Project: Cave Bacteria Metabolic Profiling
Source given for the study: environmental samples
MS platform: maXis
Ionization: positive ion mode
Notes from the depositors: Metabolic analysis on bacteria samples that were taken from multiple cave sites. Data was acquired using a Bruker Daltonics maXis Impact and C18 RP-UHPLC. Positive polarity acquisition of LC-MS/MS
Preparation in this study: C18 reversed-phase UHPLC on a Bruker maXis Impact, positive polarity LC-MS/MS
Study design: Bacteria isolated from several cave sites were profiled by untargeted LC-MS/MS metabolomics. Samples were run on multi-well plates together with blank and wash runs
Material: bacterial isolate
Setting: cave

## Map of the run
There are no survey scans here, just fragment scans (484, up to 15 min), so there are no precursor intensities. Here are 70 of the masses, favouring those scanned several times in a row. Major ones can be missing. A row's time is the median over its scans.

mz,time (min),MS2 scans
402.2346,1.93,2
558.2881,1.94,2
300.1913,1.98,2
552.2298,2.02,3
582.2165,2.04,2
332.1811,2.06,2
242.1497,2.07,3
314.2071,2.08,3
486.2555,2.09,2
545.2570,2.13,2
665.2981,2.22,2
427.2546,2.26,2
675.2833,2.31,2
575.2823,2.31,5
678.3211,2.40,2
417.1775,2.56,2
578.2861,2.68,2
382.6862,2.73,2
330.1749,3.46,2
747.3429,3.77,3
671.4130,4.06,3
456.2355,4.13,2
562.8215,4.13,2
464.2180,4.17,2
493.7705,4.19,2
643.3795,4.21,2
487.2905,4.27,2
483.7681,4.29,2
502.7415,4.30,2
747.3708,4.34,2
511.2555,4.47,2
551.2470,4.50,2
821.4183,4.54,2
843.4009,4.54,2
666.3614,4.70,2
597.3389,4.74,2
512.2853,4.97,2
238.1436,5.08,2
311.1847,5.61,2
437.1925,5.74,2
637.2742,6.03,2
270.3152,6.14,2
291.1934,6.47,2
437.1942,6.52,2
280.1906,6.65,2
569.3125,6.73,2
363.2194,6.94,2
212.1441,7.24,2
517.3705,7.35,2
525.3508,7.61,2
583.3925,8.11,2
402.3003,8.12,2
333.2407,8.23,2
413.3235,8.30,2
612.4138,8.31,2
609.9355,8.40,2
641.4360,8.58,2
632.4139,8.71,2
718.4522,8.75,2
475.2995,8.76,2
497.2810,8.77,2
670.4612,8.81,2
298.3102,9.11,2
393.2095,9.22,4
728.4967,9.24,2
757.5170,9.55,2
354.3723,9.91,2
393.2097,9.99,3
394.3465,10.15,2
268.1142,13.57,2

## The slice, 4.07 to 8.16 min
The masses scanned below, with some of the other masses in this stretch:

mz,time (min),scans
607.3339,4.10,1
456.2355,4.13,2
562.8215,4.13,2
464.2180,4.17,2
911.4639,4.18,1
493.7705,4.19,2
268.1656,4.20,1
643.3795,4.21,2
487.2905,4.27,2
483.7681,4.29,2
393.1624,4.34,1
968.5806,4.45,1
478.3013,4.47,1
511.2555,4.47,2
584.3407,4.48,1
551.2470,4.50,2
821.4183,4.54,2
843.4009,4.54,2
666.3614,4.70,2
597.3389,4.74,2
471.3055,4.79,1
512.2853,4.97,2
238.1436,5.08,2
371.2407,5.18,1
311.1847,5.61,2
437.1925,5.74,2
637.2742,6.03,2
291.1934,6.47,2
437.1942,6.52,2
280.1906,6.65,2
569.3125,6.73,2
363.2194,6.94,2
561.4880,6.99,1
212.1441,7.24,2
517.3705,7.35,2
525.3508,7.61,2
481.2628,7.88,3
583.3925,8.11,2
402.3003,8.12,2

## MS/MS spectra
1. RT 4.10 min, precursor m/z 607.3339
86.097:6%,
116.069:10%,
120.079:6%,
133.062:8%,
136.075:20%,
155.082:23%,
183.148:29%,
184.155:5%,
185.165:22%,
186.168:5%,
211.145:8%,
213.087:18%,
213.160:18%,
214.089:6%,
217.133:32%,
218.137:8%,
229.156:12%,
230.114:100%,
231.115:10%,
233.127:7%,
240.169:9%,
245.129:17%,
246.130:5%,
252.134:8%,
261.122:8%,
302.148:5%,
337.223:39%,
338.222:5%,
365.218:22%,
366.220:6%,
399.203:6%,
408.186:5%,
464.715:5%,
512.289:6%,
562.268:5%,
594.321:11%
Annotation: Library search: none. No confident formula. Fragments with one fitting formula: 116.069 C5H10NO2+, 86.097 C5H12N+.

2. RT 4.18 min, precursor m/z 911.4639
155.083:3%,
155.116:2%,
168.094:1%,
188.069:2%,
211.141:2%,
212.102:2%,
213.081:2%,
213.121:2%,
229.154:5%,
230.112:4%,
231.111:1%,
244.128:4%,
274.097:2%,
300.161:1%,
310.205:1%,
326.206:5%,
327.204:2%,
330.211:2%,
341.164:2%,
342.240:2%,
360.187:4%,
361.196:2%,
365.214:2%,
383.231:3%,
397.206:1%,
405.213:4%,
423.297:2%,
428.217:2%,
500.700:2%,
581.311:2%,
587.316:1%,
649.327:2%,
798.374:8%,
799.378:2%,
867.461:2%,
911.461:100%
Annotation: Tentatively CCC(C)C(NC(=O)C1CCCN1C(=O)CNC(=O)C1CCCN1C(=O)C(Cc1ccccc1)NC(=O)C1CCCN1C(=O)C(Cc1ccc(O)cc1)NC(=O)C(N)C(C)C)C(=O)O or a related isomer (C46H64N8O10, [M+Na]+). Class: Carboxylic acids and derivatives. Another ion of the same compound would help confirm this.
Peaks: m/z 911.461 precursor; m/z 155.116 C6H16N2NaO+

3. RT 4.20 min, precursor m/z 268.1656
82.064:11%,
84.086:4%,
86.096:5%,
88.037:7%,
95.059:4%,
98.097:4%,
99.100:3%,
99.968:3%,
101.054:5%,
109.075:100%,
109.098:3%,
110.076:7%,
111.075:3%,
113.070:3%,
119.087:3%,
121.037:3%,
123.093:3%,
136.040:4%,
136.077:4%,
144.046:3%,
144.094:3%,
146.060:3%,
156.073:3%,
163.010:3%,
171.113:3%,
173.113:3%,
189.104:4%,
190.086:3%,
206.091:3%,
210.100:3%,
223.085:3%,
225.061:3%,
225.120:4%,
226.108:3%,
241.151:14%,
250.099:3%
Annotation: Ion C13H22N3O3+, likely [M+H]+ of C13H21N3O3; structure open. This scan alone may not settle the call.
Peaks: m/z 109.075 C6H9N2+; m/z 98.097 C6H12N+; m/z 95.059 C5H7N2+; m/z 86.096 C5H12N+; m/z 82.064 C5H8N+

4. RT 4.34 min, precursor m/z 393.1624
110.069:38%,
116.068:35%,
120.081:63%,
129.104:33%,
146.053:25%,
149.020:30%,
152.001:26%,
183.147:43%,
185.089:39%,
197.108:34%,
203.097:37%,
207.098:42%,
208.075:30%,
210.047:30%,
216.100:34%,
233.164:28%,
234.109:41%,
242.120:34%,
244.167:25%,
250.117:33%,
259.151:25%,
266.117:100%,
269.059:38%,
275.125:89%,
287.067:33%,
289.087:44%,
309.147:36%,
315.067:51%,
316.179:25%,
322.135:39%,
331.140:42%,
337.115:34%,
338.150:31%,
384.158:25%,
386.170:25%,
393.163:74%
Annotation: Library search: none. No confident formula. Fragments with one fitting formula: 129.104 C6H13N2O+.

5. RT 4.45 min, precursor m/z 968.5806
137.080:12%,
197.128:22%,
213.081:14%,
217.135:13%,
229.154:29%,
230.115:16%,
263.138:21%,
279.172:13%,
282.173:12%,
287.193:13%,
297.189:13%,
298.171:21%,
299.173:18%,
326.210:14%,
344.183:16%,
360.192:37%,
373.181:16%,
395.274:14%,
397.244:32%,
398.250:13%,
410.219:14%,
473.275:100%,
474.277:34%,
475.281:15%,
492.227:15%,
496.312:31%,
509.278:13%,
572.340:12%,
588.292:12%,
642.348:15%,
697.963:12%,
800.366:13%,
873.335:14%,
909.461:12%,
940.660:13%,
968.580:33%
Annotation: Ion C49H78N9O11+, likely [M+H]+ of C49H77N9O11; structure open. This scan alone may not settle the call.
Peaks: m/z 968.580 precursor; m/z 217.135 C13H17N2O+
Chance of each structure for C49H77N9O11 [M+H]+: CC(C)CC(NC(=O)C(Cc1ccccc1)NC(=O)C1CCCN1C(=O)C1CCCN1C(=O)C(NC(=O)C(NC(=O)C(NC(=O)C1CCCN1C(=O)C(N)C(C)O)C(C)C)C(C)C)C(C)C)C(=O)O 31%; none of these 69%

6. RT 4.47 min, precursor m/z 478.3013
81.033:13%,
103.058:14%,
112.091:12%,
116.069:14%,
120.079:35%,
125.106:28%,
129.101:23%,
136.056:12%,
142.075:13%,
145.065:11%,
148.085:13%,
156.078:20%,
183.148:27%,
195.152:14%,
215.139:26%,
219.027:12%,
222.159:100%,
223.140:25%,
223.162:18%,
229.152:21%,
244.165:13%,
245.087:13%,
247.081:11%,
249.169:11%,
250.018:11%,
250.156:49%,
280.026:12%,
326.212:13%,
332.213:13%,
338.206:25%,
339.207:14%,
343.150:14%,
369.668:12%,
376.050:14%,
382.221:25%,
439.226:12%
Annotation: Ion C24H40N5O5+, likely [M+H]+ of C24H39N5O5; structure open. This scan alone may not settle the call.
Peaks: m/z 339.207 C21H27N2O2+; m/z 338.206 C17H28N3O4+; m/z 332.213 C22H26N3+; m/z 326.212 C21H28NO2+; m/z 250.156 C13H20N3O2+; m/z 247.081 C11H11N4O3+; m/z 245.087 C8H13N4O5+; m/z 244.165 C11H22N3O3+; m/z 229.152 C11H21N2O3+; m/z 223.140 C7H19N4O4+; m/z 215.139 C10H19N2O3+; m/z 183.148 C10H19N2O+; m/z 156.078 C6H10N3O2+; m/z 148.085 C8H10N3+; m/z 145.065 C10H9O+; m/z 125.106 C7H13N2+; m/z 81.033 C5H5O+

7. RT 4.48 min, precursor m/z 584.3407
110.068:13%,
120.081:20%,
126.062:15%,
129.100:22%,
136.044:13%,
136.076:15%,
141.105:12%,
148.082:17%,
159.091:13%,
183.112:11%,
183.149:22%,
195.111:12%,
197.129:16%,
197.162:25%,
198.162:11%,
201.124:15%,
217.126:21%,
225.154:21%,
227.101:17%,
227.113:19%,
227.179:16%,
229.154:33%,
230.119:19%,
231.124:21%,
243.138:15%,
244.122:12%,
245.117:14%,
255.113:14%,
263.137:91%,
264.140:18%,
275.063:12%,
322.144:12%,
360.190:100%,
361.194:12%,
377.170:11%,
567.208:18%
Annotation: Ion C31H46N5O6+, likely [M+H]+ of C31H45N5O6; structure open. Class: Polypeptides. This scan alone may not settle the call.
Peaks: m/z 377.170 C19H25N2O6+; m/z 322.144 C20H20NO3+; m/z 255.113 C15H15N2O2+; m/z 245.117 C15H17O3+; m/z 244.122 C12H14N5O+; m/z 243.138 C16H19O2+; m/z 230.119 C14H16NO2+; m/z 229.154 C11H21N2O3+; m/z 227.179 C17H23+; m/z 227.113 C9H15N4O3+; m/z 225.154 C7H21N4O4+; m/z 201.124 C9H17N2O3+; m/z 197.129 C10H17N2O2+; m/z 183.149 C10H19N2O+; m/z 183.112 C9H15N2O2+; m/z 159.091 C10H11N2+; m/z 136.076 C8H10NO+; m/z 120.081 C8H10N+

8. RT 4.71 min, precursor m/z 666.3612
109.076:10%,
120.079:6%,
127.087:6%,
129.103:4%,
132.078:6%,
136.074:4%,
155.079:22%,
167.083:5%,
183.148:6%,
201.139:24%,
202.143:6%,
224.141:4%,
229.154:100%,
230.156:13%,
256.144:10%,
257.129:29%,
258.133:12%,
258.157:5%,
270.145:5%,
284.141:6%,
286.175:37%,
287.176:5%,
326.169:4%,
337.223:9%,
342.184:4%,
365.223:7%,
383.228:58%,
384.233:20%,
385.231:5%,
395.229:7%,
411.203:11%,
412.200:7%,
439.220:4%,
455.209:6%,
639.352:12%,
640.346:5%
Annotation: Ion C34H48N7O7+, likely [M+H]+ of C34H47N7O7; structure open.
Peaks: m/z 640.346 C32H46N7O7+; m/z 639.352 C33H47N6O7+; m/z 258.157 C10H20N5O3+; m/z 257.129 C15H17N2O2+; m/z 256.144 C15H18N3O+; m/z 229.154 C11H21N2O3+; m/z 201.139 C13H17N2+; m/z 167.083 C8H11N2O2+; m/z 129.103 C6H13N2O+; m/z 127.087 C6H11N2O+; m/z 120.079 C8H10N+; m/z 109.076 C6H9N2+

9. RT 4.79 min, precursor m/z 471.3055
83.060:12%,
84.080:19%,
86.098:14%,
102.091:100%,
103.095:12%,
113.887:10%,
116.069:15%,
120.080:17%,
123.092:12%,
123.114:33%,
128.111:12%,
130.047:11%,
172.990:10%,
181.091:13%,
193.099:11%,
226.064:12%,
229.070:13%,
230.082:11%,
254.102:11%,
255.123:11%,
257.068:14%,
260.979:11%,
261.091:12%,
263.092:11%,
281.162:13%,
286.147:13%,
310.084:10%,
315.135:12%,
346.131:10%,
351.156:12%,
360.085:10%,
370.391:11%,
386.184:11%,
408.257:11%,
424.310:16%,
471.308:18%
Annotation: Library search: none. No confident formula. Fragments with one fitting formula: 123.092 C7H11N2+, 86.098 C5H12N+, 84.080 C5H10N+.

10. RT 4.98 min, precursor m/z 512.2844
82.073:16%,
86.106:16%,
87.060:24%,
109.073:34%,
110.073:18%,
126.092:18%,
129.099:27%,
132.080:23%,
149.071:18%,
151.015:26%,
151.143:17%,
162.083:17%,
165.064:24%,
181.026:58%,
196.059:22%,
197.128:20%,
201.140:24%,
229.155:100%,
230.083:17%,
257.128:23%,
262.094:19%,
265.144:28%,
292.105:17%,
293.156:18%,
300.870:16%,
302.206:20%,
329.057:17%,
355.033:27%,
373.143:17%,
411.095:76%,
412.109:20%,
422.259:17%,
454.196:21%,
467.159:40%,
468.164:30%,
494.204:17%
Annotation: Ion C27H38N5O5+, likely [M+H]+ of C27H37N5O5; structure open. This scan alone may not settle the call.
Peaks: m/z 422.259 C24H32N5O2+; m/z 302.206 C14H28N3O4+; m/z 293.156 C20H21O2+; m/z 262.094 C11H12N5O3+; m/z 257.128 C15H17N2O2+; m/z 230.083 C13H12NO3+; m/z 229.155 C11H21N2O3+; m/z 201.140 C13H17N2+; m/z 197.128 C10H17N2O2+; m/z 181.026 C7H5N2O4+; m/z 149.071 C8H9N2O+; m/z 132.080 C9H10N+; m/z 126.092 C7H12NO+

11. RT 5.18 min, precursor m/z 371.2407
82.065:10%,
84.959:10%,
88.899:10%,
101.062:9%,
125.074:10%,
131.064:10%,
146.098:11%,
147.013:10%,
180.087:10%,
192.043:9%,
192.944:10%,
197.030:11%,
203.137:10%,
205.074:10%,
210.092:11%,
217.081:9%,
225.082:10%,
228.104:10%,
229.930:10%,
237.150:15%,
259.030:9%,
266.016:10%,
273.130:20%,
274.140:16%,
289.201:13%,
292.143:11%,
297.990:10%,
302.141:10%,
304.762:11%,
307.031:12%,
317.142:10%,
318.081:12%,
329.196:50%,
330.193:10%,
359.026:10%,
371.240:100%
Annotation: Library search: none. No confident formula. Losses from the precursor: C3H6 to 329.196.

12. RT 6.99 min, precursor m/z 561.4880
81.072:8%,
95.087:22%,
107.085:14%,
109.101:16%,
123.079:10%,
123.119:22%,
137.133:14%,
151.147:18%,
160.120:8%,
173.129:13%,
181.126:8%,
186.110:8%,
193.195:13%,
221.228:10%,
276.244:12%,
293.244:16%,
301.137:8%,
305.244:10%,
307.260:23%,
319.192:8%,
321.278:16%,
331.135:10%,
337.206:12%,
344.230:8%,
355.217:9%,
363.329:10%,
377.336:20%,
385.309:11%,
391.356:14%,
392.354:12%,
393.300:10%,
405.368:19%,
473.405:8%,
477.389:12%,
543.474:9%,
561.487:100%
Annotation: The ion is C36H65O4+. This scan alone may not settle the call.

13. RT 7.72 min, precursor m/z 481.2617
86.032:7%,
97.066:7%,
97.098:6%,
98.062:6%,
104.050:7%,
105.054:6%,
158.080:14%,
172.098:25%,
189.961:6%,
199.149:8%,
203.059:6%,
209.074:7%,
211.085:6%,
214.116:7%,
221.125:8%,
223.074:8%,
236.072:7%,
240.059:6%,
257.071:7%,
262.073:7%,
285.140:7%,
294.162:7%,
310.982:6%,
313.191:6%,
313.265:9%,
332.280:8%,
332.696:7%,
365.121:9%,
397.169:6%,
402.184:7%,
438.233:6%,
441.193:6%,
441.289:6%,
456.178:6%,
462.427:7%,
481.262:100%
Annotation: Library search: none. No confident formula. Fragments with one fitting formula: 105.054 C4H9O3+, 98.062 C5H8NO+, 97.066 C6H9O+.

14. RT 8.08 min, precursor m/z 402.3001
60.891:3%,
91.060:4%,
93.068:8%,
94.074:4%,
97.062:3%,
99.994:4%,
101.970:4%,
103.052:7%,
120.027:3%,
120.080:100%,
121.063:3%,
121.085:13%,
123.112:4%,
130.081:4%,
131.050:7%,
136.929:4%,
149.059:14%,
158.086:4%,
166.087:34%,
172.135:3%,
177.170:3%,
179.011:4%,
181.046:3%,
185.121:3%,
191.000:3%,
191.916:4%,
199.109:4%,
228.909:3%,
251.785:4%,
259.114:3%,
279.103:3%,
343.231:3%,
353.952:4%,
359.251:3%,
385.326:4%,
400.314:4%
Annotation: Likely the lipid FA 16:1 amide of phenylalanine (C25H39NO3, [M+H]+).
Peaks: m/z 166.087 C9H12NO2+; m/z 149.059 C9H9O2+; m/z 131.050 C9H7O+; m/z 120.080 C8H10N+; m/z 93.068 C7H9+

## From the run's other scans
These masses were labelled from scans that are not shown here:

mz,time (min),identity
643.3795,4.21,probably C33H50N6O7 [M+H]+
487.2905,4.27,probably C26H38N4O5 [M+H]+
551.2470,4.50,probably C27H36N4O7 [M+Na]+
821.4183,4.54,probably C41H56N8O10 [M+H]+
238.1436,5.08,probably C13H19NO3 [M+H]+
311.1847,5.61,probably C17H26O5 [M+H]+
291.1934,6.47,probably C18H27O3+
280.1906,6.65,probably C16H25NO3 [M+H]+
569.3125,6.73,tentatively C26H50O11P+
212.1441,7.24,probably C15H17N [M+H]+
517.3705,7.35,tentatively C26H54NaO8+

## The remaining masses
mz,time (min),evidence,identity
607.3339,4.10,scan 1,unlabelled
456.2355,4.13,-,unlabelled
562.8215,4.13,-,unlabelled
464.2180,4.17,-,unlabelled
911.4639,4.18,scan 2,"tentatively CCC(C)C(NC(=O)C1CCCN1C(=O)CNC(=O)C1CCCN1C(=O)C(Cc1ccccc1)NC(=O)C1CCCN1C(=O)C(Cc1ccc(O)cc1)NC(=O)C(N)C(C)C)C(=O)O or an isomer, C46H64N8O10 [M+Na]+"
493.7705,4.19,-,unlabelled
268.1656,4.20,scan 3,probably C13H21N3O3 [M+H]+
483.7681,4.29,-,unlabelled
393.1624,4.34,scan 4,unlabelled
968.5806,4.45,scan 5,probably C49H77N9O11 [M+H]+
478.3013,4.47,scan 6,probably C24H39N5O5 [M+H]+
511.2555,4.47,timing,probably [M+H-H2O]+ of the molecule that gives 551.2470 (C27H36N4O7)
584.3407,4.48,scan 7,probably C31H45N5O6 [M+H]+
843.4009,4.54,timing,probably [M+Na]+ of the molecule that gives 821.4183 (C41H56N8O10)
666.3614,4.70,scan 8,probably C34H47N7O7 [M+H]+
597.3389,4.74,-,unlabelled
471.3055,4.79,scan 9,unlabelled
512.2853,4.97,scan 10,probably C27H37N5O5 [M+H]+
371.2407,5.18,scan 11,unlabelled
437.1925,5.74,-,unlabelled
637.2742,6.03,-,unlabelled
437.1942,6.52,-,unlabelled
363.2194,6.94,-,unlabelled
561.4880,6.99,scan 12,probably C36H65O4+
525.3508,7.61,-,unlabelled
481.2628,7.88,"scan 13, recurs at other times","unlabelled (perhaps background, or a peak's tail)"
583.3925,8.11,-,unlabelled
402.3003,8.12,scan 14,"likely FA 16:1 amide of phenylalanine, C25H39NO3 [M+H]+"

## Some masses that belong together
- At 4.50 min, 2 masses probably come from one molecule, C27H36N4O7: 551.2470 [M+Na]+ and 511.2555 [M+H-H2O]+.
- At 4.54 min, 2 masses probably come from one molecule, C41H56N8O10: 821.4183 [M+H]+ and 843.4009 [M+Na]+.